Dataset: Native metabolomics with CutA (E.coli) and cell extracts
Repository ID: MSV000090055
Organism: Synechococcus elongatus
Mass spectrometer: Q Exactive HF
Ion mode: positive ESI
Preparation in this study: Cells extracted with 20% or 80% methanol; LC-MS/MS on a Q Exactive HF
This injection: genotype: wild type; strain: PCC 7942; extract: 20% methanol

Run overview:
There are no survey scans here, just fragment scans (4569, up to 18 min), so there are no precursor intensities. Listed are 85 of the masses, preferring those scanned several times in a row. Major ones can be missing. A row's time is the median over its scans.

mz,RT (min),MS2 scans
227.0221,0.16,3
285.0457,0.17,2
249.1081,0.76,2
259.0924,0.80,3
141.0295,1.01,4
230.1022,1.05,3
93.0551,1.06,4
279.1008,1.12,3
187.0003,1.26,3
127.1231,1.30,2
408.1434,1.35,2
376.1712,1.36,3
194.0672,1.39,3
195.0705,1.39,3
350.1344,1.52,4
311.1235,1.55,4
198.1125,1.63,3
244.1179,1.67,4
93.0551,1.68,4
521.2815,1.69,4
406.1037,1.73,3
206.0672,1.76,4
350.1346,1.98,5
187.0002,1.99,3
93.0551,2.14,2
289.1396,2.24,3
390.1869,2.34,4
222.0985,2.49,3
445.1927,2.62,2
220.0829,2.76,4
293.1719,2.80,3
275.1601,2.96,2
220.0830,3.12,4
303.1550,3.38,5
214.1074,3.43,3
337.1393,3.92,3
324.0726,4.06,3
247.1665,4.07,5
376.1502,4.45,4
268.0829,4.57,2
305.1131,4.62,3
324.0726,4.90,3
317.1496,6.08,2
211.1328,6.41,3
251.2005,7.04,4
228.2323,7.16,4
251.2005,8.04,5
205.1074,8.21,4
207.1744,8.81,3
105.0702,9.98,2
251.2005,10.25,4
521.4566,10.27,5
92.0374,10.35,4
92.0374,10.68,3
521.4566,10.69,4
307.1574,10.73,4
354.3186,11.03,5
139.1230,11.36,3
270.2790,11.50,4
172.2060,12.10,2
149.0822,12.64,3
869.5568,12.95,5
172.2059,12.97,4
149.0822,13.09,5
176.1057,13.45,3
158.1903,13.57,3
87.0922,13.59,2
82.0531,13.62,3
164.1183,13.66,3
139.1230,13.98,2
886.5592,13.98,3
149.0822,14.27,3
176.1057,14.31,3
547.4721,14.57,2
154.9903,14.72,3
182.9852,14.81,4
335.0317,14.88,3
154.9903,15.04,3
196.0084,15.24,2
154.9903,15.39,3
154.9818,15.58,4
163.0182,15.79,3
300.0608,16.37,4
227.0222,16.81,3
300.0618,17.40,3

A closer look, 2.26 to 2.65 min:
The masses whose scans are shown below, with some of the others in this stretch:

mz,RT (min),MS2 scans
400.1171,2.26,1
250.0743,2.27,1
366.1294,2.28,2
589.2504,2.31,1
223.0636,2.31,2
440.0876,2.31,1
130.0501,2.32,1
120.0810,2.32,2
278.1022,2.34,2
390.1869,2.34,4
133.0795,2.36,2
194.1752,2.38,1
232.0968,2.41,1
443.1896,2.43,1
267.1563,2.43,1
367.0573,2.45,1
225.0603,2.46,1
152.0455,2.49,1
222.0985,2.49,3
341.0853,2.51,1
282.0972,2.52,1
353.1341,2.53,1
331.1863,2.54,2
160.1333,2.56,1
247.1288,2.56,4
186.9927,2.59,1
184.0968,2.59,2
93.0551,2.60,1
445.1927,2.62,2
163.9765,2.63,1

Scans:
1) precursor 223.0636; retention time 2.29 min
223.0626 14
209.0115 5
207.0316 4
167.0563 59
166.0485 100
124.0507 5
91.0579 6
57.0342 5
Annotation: Fragments with one fitting formula: 124.0507 C5H6N3O+. No formula scored well. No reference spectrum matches.

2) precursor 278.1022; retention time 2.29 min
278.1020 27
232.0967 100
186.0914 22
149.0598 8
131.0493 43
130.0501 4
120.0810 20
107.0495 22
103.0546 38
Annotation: C14H16NO5+; most likely C14H15NO5 as [M+H]+. No structure assigned. Likely class: Carboxylic acids and derivatives.
Chance of each structure:
O=C(O)C1CCC(=O)N1C(Cc1ccccc1)C(=O)O as [M+H]+ (in silico) 0.17
2-[[(1R)-1-carboxy-2-phenylethyl]amino]pentanedioic acid, O=C(O)CCC(NC(Cc1ccccc1)C(=O)O)C(=O)O as [M+H-H2O]+ 0.07
O=C(O)C1CC(=O)N(C(Cc2ccccc2)C(=O)O)C1 as [M+H]+ 0.05
CC(=CC(=O)O)C(=O)NC(Cc1ccccc1)C(=O)O as [M+H]+ 0.04
none of these 0.67
Annotated peaks:
278.1020 = precursor
232.0967 = C13H14NO3+ (loss of CH2O2)
186.0914 = C12H12NO+ (loss of C2H4O4)
149.0598 = C9H9O2+
131.0493 = C9H7O+
130.0501 = C5H8NO3+
120.0810 = C8H10N+
107.0495 = C7H7O+
103.0546 = C8H7+

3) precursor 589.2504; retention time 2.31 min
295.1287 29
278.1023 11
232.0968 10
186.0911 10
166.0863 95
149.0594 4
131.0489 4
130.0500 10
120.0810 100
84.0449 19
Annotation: The ion is C28H37N4O10+. Likely class: Carboxylic acids and derivatives.
Annotated peaks:
295.1287 = C14H19N2O5+
278.1023 = C14H16NO5+
232.0968 = C13H14NO3+
186.0911 = C12H12NO+
166.0863 = C9H12NO2+
149.0594 = C9H9O2+
131.0489 = C9H7O+
130.0500 = C5H8NO3+
120.0810 = C8H10N+
84.0449 = C4H6NO+

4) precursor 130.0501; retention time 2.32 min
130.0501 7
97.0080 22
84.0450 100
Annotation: The ion is C5H8NO3+. Possibly formed in the source.
Annotated peaks:
130.0501 = precursor
84.0450 = C4H6NO+ (loss of CH2O2)

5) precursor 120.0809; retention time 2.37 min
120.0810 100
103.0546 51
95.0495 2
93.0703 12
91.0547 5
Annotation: The ion is C8H10N+. Possibly formed in the source.
Annotated peaks:
120.0810 = precursor
103.0546 = C8H7+ (loss of NH3)
93.0703 = C7H9+ (loss of HCN)
91.0547 = C7H7+ (loss of CH3N)

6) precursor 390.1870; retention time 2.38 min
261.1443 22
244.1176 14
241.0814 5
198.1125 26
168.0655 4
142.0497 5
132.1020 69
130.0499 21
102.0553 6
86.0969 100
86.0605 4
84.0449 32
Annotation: C16H28N3O8+; most likely C16H27N3O8 as [M+H]+. No structure assigned. Likely class: Carboxylic acids and derivatives.
Chance of each structure for C16H27N3O8 [M+H]+:
CC(C)CC(NC(=O)CCC(NC(=O)CCC(N)C(=O)O)C(=O)O)C(=O)O (in silico) 0.19
none of these 0.81
Annotated peaks:
261.1443 = C11H21N2O5+
244.1176 = C11H18NO5+
241.0814 = C10H13N2O5+
198.1125 = C10H16NO3+
168.0655 = C8H10NO3+
142.0497 = C6H8NO3+
132.1020 = C6H14NO2+
130.0499 = C5H8NO3+
102.0553 = C4H8NO2+
86.0969 = C5H12N+
86.0605 = C4H8NO+
84.0449 = C4H6NO+

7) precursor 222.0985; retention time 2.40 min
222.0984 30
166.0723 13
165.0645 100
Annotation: C9H12N5O2+; most likely C9H11N5O2 as [M+H]+. No structure assigned.
Chance of each structure:
Isosepiapterin, CCC(=O)C1=Nc2c([nH]c(N)nc2=O)NC1 as [M+H]+ 0.41
Dihydrobiopterin, CC(O)C(O)C1=Nc2c([nH]c(N)nc2=O)NC1 as [M+H-H2O]+ 0.03
none of these 0.56
Annotated peaks:
222.0984 = precursor
166.0723 = C6H8N5O+ (loss of C3H4O)
165.0645 = C6H7N5O+•

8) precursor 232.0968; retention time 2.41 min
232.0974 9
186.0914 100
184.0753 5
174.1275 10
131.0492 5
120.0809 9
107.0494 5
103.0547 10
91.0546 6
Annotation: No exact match. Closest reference: 3-phenyl-2-pyrrolylpropanoic acid, O=C(O)C(Cc1ccccc1)n1cccc1 ([M+H]+ 216.1019), shifted by +15.9949 (+O). So [M+H]+ of C13H13NO3. The formula is firmer than the structure.
Annotated peaks:
232.0974 = precursor
186.0914 = C12H12NO+ (loss of CH2O2)
184.0753 = C12H10NO+ (loss of CH4O2)
131.0492 = C9H7O+
107.0494 = C7H7O+
103.0547 = C8H7+
91.0546 = C7H7+

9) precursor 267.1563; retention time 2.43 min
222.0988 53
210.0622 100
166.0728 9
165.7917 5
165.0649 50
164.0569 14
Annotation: Mass differences fit C2H7N to 222.0988. Fragments with one fitting formula: 166.0728 C6H8N5O+, 164.0569 C6H6N5O+. No formula scored well. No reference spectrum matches.

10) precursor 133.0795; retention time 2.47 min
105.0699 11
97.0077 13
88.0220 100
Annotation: [M+H]+ of C5H12N2S; best candidate, uncertain: Tetramethylthiourea, CN(C)C(=S)N(C)C. Likely class: Thioureas.
Chance of each structure for C5H12N2S [M+H]+:
Tetramethylthiourea, CN(C)C(=S)N(C)C 0.53
none of these 0.47
Annotated peaks:
88.0220 = C3H6NS+ (loss of C2H7N)

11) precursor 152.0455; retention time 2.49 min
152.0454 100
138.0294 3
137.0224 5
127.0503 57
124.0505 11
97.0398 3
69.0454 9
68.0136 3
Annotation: Ion formula probably C6H6N3O2+.

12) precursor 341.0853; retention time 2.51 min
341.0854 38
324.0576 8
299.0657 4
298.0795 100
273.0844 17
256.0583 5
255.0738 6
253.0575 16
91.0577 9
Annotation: Mass differences fit HNCO to 298.0795. Ranked ion formulas (unconfirmed): C9H18N4O8P+ 0.37; C14H14N4NaO5+ 0.27. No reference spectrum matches.

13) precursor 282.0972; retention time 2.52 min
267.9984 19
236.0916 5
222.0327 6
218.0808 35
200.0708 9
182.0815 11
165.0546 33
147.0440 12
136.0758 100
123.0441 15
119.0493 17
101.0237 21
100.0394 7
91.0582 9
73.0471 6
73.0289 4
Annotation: Likely O=C(O)CCC(=O)NC(Cc1ccc(O)cc1)C(=O)O (C13H15NO6, [M+H]+).
Chance of each structure for C13H15NO6 [M+H]+:
O=C(O)CCC(=O)NC(Cc1ccc(O)cc1)C(=O)O 0.73
none of these 0.27
Annotated peaks:
236.0916 = C12H14NO4+ (loss of CH2O2)
218.0808 = C12H12NO3+ (loss of CH2O2 + H2O)
200.0708 = C12H10NO2+
182.0815 = C9H12NO3+
165.0546 = C9H9O3+
147.0440 = C9H7O2+
136.0758 = C8H10NO+ tyrosine immonium
123.0441 = C7H7O2+
119.0493 = C8H7O+
101.0237 = C4H5O3+
100.0394 = C4H6NO2+
73.0289 = C3H5O2+

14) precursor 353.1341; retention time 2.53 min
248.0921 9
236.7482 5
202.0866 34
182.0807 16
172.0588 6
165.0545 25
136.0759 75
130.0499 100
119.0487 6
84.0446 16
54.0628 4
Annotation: C16H21N2O7+; most likely C16H20N2O7 as [M+H]+. No structure assigned.
Chance of each structure for C16H20N2O7 [M+H]+:
CC(=O)NC(CCC(=O)NC(Cc1ccc(O)cc1)C(=O)O)C(=O)O (in silico) 0.21
none of these 0.79
Annotated peaks:
248.0921 = C13H14NO4+
202.0866 = C12H12NO2+
182.0807 = C9H12NO3+
165.0545 = C9H9O3+
136.0759 = C8H10NO+
130.0499 = C5H8NO3+
119.0487 = C8H7O+
84.0446 = C4H6NO+

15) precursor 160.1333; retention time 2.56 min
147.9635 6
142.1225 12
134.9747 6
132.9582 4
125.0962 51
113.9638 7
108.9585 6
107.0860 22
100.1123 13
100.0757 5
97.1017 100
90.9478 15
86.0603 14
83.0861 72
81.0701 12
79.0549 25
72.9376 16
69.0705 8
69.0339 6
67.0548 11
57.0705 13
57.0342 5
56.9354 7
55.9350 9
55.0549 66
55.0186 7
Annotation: The ion is C8H18NO2+.
Annotated peaks:
142.1225 = C8H16NO+ (loss of H2O)
125.0962 = C8H13O+ (loss of H2O + NH3)
107.0860 = C8H11+ (loss of 2 H2O + NH3)
100.1123 = C6H14N+ (loss of C2H4O2)
100.0757 = C5H10NO+ (loss of C3H8O)
97.1017 = C7H13+ (loss of CH5NO2)
86.0603 = C4H8NO+ (loss of C4H10O)
83.0861 = C6H11+ (loss of C2H7NO2)
81.0701 = C6H9+
79.0549 = C6H7+
69.0705 = C5H9+ (loss of C3H9NO2)
69.0339 = C4H5O+
67.0548 = C5H7+
57.0705 = C4H9+
57.0342 = C3H5O+
55.0549 = C4H7+
55.0186 = C3H3O+

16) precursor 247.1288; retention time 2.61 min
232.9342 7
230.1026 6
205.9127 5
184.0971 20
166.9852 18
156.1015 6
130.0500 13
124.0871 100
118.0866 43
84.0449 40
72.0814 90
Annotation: C10H19N2O5+; most likely C10H18N2O5 as [M+H]+. No structure assigned.
Chance of each structure for C10H18N2O5 [M+H]+:
gamma-glutamylvaline, CC(C)C(NC(=O)CCC(N)C(=O)O)C(=O)O 0.28
2-amino-5-[[(1S)-1-carboxybutyl]amino]-5-oxopentanoic acid, CCCC(NC(=O)CCC(N)C(=O)O)C(=O)O 0.08
H-glu-val-oh, CC(C)C(NC(=O)C(N)CCC(=O)O)C(=O)O 0.04
none of these 0.60
Annotated peaks:
230.1026 = C10H16NO5+ (loss of NH3)
184.0971 = C9H14NO3+ (loss of CH5NO2)
156.1015 = C8H14NO2+ (loss of C2H5NO3)
130.0500 = C5H8NO3+
118.0866 = C5H12NO2+
84.0449 = C4H6NO+
72.0814 = C4H10N+

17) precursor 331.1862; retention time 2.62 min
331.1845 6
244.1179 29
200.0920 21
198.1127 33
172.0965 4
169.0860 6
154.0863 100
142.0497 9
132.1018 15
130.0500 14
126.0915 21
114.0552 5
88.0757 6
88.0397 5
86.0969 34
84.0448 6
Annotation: C15H27N2O6+; most likely C15H26N2O6 as [M+H]+. No structure assigned. Likely class: Carboxylic acids and derivatives.
Annotated peaks:
331.1845 = precursor
244.1179 = C11H18NO5+ (loss of C4H9NO)
200.0920 = C9H14NO4+
198.1127 = C10H16NO3+
172.0965 = C8H14NO3+
169.0860 = C9H13O3+
154.0863 = C8H12NO2+
142.0497 = C6H8NO3+
132.1018 = C6H14NO2+
130.0500 = C5H8NO3+
126.0915 = C7H12NO+
114.0552 = C5H8NO2+
88.0757 = C4H10NO+
88.0397 = C3H6NO2+
86.0969 = C5H12N+
84.0448 = C4H6NO+

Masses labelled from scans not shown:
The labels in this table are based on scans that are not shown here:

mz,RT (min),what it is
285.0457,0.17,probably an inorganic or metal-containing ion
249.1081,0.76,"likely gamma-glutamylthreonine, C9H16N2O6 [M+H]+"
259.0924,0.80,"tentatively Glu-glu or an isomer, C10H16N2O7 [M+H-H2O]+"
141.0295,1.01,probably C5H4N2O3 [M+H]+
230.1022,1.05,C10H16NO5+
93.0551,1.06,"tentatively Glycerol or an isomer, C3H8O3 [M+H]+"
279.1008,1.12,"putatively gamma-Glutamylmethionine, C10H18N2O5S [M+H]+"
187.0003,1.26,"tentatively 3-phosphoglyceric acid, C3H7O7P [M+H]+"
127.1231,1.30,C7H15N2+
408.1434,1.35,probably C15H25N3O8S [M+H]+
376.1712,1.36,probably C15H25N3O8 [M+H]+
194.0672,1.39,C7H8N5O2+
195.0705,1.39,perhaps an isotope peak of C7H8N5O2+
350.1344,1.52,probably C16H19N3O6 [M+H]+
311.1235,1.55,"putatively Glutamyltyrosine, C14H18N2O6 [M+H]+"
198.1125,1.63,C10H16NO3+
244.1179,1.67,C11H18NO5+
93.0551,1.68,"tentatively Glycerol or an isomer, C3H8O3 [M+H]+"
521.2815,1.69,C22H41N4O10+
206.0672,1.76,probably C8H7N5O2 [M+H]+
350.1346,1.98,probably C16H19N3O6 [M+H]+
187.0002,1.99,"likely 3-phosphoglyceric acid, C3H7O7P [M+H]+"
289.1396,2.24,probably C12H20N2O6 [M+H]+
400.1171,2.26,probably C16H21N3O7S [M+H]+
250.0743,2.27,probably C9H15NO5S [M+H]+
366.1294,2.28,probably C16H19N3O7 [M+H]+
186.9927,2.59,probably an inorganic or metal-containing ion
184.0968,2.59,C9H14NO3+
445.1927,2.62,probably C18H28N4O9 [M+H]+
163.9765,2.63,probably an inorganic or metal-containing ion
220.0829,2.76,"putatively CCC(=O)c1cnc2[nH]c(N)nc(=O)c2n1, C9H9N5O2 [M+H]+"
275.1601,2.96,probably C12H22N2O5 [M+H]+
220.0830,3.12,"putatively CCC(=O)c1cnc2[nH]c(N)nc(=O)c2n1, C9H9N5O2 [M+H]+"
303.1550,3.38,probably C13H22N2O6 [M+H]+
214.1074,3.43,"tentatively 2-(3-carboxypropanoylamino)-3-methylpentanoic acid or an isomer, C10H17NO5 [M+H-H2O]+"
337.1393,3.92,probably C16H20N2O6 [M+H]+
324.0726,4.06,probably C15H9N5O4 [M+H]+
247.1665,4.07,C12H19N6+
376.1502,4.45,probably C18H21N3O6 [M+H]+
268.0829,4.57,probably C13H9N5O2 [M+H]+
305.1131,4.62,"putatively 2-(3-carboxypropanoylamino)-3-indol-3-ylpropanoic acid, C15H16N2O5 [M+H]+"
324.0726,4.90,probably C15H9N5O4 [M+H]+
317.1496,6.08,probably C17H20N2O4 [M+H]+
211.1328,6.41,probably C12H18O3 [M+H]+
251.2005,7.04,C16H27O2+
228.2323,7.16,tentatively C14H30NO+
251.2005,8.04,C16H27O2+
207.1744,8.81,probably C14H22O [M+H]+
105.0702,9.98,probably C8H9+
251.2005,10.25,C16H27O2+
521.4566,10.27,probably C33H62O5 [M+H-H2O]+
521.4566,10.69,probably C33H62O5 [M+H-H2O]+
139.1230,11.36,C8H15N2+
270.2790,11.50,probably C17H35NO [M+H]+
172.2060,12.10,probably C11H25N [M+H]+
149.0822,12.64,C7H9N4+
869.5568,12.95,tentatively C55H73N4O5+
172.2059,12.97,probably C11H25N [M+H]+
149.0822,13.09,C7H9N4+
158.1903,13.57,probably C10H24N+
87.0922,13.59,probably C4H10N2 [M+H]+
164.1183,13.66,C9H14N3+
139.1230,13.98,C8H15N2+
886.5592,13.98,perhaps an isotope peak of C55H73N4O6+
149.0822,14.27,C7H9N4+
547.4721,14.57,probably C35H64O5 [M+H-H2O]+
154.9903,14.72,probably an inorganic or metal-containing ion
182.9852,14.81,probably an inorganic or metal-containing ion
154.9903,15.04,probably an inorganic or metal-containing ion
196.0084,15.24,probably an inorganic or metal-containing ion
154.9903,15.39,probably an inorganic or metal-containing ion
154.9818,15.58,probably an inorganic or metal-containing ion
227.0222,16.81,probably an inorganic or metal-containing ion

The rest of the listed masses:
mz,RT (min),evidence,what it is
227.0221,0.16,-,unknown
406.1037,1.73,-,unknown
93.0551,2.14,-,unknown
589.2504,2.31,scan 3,C28H37N4O10+
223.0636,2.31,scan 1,unknown
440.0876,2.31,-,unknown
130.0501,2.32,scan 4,C5H8NO3+
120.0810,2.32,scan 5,C8H10N+
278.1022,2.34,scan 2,probably C14H15NO5 [M+H]+
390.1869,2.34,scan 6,probably C16H27N3O8 [M+H]+
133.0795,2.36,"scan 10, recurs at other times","tentatively Tetramethylthiourea, C5H12N2S [M+H]+, usually a lab contaminant (perhaps background, or a peak's tail)"
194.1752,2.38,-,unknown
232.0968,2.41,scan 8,probably C13H13NO3 [M+H]+
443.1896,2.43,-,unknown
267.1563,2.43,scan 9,unknown
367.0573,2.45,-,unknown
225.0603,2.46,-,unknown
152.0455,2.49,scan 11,tentatively C6H6N3O2+
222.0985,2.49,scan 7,probably C9H11N5O2 [M+H]+
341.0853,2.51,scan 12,unknown
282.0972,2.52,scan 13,"likely O=C(O)CCC(=O)NC(Cc1ccc(O)cc1)C(=O)O, C13H15NO6 [M+H]+"
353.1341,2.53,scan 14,probably C16H20N2O7 [M+H]+
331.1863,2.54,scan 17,probably C15H26N2O6 [M+H]+
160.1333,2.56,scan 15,C8H18NO2+
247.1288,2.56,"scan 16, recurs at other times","probably C10H18N2O5 [M+H]+ (perhaps background, or a peak's tail)"
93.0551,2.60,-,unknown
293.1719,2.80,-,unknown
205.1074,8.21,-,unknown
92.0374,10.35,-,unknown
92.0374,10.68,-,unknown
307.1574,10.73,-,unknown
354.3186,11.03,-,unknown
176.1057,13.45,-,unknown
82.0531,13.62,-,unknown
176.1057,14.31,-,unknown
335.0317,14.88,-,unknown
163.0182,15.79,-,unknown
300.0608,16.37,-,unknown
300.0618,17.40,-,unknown